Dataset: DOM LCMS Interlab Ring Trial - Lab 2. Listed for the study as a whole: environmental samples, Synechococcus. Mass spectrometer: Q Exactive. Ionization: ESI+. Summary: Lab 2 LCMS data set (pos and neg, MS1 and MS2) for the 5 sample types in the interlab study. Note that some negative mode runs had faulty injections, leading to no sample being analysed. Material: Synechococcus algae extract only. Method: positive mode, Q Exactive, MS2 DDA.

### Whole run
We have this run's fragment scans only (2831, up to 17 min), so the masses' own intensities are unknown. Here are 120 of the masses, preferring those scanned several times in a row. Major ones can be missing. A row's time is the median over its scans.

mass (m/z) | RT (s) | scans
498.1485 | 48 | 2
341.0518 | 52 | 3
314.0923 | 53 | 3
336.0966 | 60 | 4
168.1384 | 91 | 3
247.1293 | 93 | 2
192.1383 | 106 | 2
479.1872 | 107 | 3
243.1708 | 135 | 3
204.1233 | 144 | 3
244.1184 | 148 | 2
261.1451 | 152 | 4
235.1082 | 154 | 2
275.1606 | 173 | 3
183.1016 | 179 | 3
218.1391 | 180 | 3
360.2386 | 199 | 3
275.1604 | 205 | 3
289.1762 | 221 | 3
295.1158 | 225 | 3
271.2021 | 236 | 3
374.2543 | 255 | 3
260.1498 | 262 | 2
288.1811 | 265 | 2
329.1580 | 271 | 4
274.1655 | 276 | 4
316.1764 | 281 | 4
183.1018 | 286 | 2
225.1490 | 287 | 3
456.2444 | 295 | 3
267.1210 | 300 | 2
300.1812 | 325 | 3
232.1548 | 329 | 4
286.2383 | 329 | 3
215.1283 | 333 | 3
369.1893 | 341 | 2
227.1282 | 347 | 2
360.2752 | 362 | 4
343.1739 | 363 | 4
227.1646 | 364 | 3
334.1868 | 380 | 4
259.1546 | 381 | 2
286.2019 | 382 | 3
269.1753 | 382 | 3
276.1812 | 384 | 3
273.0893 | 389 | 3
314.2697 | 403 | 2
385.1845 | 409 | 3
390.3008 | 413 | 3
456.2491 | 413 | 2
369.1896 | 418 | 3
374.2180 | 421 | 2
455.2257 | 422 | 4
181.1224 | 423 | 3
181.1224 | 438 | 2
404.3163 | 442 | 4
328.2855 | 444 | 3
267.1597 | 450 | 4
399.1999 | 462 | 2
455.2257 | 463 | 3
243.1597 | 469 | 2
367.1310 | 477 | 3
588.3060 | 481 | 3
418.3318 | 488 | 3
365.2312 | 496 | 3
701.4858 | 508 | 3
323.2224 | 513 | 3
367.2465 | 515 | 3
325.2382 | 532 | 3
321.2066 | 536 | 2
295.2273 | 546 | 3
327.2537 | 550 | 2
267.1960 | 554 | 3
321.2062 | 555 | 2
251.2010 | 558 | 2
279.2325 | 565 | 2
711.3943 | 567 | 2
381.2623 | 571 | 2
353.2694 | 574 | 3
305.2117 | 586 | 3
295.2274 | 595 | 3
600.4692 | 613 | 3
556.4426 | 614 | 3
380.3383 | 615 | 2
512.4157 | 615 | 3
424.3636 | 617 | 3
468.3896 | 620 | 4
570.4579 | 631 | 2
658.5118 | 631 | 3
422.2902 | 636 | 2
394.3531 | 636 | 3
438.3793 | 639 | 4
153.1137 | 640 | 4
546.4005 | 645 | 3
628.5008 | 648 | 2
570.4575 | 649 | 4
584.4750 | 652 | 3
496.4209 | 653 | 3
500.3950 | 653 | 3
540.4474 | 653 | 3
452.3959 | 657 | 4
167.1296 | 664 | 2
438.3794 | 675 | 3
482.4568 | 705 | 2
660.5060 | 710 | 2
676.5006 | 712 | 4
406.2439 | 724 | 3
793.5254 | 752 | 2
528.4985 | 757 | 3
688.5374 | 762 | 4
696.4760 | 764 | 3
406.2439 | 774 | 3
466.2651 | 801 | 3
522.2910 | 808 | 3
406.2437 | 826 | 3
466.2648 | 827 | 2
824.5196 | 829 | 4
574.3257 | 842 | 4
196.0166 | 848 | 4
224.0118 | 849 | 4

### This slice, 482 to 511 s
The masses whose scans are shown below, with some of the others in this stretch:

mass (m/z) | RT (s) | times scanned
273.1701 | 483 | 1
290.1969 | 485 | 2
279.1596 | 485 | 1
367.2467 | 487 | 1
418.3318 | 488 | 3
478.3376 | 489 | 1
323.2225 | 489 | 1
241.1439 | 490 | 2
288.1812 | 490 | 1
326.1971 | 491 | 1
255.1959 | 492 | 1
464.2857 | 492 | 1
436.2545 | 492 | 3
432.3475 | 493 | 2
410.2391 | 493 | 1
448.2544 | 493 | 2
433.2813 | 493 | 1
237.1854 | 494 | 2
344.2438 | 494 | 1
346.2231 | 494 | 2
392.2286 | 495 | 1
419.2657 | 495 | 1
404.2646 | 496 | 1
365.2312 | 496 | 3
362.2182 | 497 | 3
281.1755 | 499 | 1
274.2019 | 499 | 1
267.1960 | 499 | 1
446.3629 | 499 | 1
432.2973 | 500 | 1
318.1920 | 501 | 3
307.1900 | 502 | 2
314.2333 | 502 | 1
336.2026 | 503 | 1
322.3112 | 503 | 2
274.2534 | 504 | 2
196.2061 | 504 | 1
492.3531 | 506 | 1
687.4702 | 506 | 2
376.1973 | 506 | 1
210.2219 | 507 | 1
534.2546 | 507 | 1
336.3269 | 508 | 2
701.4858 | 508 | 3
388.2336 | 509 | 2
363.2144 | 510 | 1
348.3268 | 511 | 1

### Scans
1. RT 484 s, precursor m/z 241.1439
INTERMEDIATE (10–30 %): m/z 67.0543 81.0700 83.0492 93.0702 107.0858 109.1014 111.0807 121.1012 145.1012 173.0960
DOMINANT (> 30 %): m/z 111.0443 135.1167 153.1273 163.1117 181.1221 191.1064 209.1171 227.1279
Assigned ions: 227.1279 C12H19O4+, 191.1064 C12H15O2+, 181.1221 C11H17O2+, 163.1117 C11H15O+, 153.1273 C10H17O+, 111.0443 C6H7O2+. Composition C13H21O4+; not identified further.

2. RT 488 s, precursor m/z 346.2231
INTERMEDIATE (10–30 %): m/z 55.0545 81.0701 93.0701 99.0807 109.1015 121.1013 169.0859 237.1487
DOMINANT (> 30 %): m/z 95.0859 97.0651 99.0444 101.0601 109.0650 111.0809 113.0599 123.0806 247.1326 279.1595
C17H32NO6+; most likely C17H28O6 as [M+NH4]+. No structure assigned.

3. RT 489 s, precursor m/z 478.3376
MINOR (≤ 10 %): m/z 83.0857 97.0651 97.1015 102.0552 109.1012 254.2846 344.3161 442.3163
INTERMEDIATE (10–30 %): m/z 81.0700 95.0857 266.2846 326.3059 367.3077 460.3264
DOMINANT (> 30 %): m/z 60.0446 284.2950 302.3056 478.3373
Composition C24H48NO8+; not identified further.

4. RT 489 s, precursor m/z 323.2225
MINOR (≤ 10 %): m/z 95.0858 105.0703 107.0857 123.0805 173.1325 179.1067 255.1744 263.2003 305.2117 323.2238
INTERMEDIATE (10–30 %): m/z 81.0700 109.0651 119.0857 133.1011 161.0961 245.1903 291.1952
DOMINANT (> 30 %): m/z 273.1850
Fragments: 273.1850 C18H25O2+, 119.0857 C9H11+. Composition C19H31O4+; not identified further.

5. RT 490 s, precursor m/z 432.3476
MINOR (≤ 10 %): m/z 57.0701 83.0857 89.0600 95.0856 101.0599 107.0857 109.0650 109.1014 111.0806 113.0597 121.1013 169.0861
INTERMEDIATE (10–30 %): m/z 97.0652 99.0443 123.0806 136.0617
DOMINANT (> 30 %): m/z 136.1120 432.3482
Tentative composition C27H46NO3+.

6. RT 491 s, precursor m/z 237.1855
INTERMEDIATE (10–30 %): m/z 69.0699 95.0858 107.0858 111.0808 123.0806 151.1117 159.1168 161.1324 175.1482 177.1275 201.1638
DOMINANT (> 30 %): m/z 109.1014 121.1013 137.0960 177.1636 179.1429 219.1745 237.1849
Composition C15H25O2+; not identified further. Class: Prenol lipids.

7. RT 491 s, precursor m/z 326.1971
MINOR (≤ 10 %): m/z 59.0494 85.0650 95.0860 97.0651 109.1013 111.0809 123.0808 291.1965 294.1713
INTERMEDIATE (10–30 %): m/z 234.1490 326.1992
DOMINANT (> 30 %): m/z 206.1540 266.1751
Composition C17H28NO5+; not identified further.

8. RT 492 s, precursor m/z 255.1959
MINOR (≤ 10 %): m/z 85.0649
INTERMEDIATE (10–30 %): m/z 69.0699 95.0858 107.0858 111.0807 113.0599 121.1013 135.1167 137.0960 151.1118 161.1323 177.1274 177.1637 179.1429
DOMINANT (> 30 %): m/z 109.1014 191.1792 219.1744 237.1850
Assigned product ions: 237.1850 C15H25O2+, 191.1792 C14H23+. Composition C15H27O3+; not identified further.

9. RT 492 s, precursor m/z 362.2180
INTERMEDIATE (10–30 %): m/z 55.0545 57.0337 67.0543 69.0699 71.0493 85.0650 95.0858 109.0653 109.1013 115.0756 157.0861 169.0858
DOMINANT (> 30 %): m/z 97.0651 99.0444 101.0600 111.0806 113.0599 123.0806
C17H32NO7+; most likely C17H28O7 as [M+NH4]+. No structure assigned.
Chance of each structure for C17H28O7 [M+NH4]+:
Monic acid A, CC(=CC(=O)O)CC1OCC(CC2OC2C(C)C(C)O)C(O)C1O: 29%
CC(=CC(=O)O)C(O)C1OCC(CC=CC(C)C(C)O)C(O)C1O: 10%
CC=C(C(=O)O)C1OCC(CC2OC2C(C)C(C)O)C(O)C1(C)O: 3%
something else: 58%

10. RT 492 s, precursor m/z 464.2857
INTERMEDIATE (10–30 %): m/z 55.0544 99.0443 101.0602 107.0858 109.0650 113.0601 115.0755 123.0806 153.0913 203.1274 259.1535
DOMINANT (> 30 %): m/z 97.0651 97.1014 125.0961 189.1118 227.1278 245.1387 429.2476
Fragments: 429.2476 C22H37O8+, 227.1278 C12H19O4+. C22H42NO9+; most likely C22H38O9 as [M+NH4]+. No structure assigned.
Chance of each structure for C22H38O9 [M+NH4]+:
COC(=O)CCCCCCCC(=O)OCC(O)COC(=O)CCCCCCCC(=O)O (in silico): 5%
COC(=O)CCCCCCCC(=O)OC(CO)COC(=O)CCCCCCCC(=O)O (in silico): 4%
COC(=O)CCCCCCCC(=O)OCC(CO)OC(=O)CCCCCCCC(=O)O (in silico): 4%
something else: 87%

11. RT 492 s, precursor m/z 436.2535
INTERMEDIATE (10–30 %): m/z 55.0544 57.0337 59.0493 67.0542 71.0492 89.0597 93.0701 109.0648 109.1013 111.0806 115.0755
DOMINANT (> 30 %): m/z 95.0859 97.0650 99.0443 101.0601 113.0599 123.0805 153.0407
Fragment formulas: 115.0755 C6H11O2+, 113.0599 C6H9O2+, 101.0601 C5H9O2+, 99.0443 C5H7O2+, 97.0650 C6H9O+, 95.0859 C7H11+. C20H38NO9+; most likely C20H34O9 as [M+NH4]+. No structure assigned.

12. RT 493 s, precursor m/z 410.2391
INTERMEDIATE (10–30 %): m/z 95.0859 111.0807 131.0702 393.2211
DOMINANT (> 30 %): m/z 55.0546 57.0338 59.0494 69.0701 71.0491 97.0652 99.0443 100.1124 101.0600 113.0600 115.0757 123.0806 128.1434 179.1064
Tentative composition C18H36NO9+.

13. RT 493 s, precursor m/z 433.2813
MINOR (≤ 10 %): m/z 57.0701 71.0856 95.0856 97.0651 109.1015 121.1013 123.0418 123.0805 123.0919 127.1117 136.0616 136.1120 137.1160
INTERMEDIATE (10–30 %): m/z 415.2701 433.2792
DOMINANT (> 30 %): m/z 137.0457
Assigned product ions: 415.2701 C23H35N4O3+, 137.0457 C5H5N4O+, 136.1120 C9H14N+, 57.0701 C4H9+. Tentative composition C23H37N4O4+.

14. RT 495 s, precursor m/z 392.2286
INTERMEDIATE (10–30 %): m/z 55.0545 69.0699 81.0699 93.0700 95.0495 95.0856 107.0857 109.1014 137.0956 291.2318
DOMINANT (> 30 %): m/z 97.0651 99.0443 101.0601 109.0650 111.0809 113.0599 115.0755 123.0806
Assigned ions: 113.0599 C6H9O2+, 99.0443 C5H7O2+, 97.0651 C6H9O+. Tentative composition C18H34NO8+.

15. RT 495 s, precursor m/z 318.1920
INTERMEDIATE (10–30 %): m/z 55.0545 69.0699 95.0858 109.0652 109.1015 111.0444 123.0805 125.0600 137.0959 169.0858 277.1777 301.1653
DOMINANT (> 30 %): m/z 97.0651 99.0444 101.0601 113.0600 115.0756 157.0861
Composition C15H28NO6+; not identified further.

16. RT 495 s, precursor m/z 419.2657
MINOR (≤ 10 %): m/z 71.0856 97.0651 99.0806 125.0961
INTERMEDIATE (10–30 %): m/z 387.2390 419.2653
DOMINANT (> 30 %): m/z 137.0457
C22H35N4O4+; most likely C22H34N4O4 as [M+H]+. No structure assigned.

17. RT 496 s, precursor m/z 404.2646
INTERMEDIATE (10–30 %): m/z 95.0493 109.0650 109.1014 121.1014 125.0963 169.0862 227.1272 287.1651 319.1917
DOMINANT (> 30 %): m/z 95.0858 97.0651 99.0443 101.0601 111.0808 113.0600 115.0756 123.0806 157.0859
C20H38NO7+; most likely C20H34O7 as [M+NH4]+. No structure assigned.

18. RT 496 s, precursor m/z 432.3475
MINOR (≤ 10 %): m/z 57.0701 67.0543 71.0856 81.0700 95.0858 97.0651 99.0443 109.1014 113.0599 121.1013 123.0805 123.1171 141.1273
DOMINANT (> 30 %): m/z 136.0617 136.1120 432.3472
Tentative composition C27H46NO3+.

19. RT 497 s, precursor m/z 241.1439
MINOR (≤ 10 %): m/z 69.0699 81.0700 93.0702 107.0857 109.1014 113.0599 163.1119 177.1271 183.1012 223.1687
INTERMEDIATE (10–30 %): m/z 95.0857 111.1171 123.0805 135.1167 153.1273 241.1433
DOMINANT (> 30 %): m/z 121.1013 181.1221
Assigned product ions: 181.1221 C11H17O2+, 153.1273 C10H17O+, 135.1167 C10H15+, 111.1171 C8H15+. C13H21O4+; most likely C13H20O4 as [M+H]+. No structure assigned.

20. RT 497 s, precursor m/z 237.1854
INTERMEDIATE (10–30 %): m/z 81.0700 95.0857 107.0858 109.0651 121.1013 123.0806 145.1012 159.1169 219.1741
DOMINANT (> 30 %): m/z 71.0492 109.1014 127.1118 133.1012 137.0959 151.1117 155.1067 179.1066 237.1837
Assigned ions: 151.1117 C10H15O+, 127.1118 C8H15O+, 109.1014 C8H13+, 71.0492 C4H7O+. Composition C15H25O2+; not identified further.

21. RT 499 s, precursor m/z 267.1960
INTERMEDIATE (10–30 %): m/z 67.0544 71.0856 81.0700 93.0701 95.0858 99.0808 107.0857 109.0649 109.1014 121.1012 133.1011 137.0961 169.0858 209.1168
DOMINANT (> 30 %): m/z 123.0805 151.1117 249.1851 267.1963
Assigned product ions: 249.1851 C16H25O2+, 151.1117 C10H15O+, 109.0649 C7H9O+, 99.0808 C6H11O+, 95.0858 C7H11+, 71.0856 C5H11+. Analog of FA 18:3;O; mass difference -28.0313, -C2H4. Likely C16H26O3, observed as [M+H]+. The scaffold is a hypothesis.

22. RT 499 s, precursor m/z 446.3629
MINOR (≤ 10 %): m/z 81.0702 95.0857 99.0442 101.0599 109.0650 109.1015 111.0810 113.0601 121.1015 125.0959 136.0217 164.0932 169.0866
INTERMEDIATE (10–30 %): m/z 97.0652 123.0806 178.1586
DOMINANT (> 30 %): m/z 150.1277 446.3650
Fragments: 178.1586 C12H20N+, 150.1277 C10H16N+, 99.0442 C5H7O2+, 97.0652 C6H9O+. Tentative composition C28H48NO3+.

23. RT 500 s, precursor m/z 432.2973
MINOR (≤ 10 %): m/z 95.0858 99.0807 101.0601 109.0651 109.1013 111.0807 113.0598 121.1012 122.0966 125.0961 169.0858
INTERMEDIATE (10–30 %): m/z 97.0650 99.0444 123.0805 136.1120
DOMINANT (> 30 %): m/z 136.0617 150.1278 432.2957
Ranked ion formulas (unconfirmed): C23H38N5O3+ 0.49. By mass alone: 150.1278 C10H16N+, 136.1120 C9H14N+, 136.0617 C5H6N5+, 99.0444 C5H7O2+, 97.0650 C6H9O+.

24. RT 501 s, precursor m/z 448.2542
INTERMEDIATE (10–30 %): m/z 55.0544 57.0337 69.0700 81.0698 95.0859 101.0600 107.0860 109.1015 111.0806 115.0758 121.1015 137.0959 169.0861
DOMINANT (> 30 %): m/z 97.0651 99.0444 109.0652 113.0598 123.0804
Ranked ion formulas (unconfirmed): C21H38NO9+ 0.79. Top candidate: [M+NH4]+ of C21H34O9. Under C21H38NO9+: assigned product ions: 113.0598 C6H9O2+, 99.0444 C5H7O2+, 97.0651 C6H9O+.

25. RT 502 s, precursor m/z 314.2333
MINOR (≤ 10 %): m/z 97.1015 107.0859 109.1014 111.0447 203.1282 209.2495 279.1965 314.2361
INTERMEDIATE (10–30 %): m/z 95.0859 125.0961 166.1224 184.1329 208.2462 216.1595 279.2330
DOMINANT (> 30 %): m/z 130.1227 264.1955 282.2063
Fragment formulas: 282.2063 C16H28NO3+, 130.1227 C7H16NO+. Composition C17H32NO4+; not identified further.

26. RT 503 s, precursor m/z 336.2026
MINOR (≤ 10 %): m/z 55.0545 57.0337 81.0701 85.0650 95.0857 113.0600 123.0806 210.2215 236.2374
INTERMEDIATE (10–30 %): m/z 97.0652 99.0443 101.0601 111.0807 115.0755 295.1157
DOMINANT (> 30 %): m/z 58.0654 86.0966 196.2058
Tentative composition C15H30NO7+.

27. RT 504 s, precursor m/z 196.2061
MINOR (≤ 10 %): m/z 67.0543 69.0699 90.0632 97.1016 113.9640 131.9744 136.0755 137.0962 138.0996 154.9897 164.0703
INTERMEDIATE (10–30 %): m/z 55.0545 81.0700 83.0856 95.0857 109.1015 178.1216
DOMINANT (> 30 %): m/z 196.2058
Assigned ions: 109.1015 C8H13+, 95.0857 C7H11+, 81.0700 C6H9+, 55.0545 C4H7+. Composition C13H26N+; not identified further.

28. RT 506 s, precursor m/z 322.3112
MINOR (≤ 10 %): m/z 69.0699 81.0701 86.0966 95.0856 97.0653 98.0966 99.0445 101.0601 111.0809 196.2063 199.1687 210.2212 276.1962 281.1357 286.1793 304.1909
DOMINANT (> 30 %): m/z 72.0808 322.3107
Composition C21H40NO+; not identified further.

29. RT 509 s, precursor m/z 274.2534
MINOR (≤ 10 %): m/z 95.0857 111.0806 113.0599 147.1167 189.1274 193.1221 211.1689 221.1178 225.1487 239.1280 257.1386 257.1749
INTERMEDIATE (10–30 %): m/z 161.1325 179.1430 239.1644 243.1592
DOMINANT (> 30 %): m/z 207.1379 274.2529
By mass alone: 161.1325 C12H17+, 147.1167 C11H15+, 95.0857 C7H11+.

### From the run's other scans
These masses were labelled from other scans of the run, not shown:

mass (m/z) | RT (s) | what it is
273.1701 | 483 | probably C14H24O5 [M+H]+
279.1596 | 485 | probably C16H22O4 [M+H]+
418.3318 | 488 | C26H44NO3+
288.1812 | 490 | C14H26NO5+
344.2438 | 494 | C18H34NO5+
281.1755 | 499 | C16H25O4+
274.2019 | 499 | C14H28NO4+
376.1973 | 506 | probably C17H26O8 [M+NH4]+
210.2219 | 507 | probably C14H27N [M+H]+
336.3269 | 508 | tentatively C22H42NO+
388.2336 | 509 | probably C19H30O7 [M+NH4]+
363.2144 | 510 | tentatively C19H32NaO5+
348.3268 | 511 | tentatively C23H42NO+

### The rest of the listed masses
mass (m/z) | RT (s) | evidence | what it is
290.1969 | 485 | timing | probably [M+NH4]+ of the molecule that gives 273.1701 (C14H24O5)
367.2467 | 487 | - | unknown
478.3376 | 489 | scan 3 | C24H48NO8+
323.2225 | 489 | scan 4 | C19H31O4+
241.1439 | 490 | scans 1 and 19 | probably C13H20O4 [M+H]+
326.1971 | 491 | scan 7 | C17H28NO5+
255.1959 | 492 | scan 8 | C15H27O3+
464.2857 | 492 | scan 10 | probably C22H38O9 [M+NH4]+
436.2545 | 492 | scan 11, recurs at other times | probably C20H34O9 [M+NH4]+ (perhaps background, or a peak's tail)
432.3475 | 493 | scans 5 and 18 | tentatively C27H46NO3+
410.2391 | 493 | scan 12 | tentatively C18H36NO9+
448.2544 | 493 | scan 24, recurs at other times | unknown (perhaps background, or a peak's tail)
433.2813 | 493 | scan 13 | tentatively C23H37N4O4+
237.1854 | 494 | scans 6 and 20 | C15H25O2+
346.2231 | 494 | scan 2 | probably C17H28O6 [M+NH4]+
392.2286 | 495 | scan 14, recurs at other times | tentatively C18H34NO8+ (perhaps background, or a peak's tail)
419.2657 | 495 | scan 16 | probably C22H34N4O4 [M+H]+
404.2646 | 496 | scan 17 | probably C20H34O7 [M+NH4]+
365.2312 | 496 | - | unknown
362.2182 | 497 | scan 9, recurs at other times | probably C17H28O7 [M+NH4]+ (perhaps background, or a peak's tail)
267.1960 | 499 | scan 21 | probably C16H26O3 [M+H]+
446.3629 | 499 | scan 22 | tentatively C28H48NO3+
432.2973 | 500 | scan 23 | unknown
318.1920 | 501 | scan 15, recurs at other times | C15H28NO6+ (perhaps background, or a peak's tail)
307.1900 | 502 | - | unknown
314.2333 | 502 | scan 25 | C17H32NO4+
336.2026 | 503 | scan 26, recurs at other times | tentatively C15H30NO7+ (perhaps background, or a peak's tail)
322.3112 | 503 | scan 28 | C21H40NO+
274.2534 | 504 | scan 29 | unknown
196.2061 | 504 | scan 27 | C13H26N+
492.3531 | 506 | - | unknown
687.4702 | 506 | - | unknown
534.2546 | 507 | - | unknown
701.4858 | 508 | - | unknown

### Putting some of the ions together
- At 483 s, 2 masses probably come from one molecule, C14H24O5: 273.1701 [M+H]+ and 290.1969 [M+NH4]+.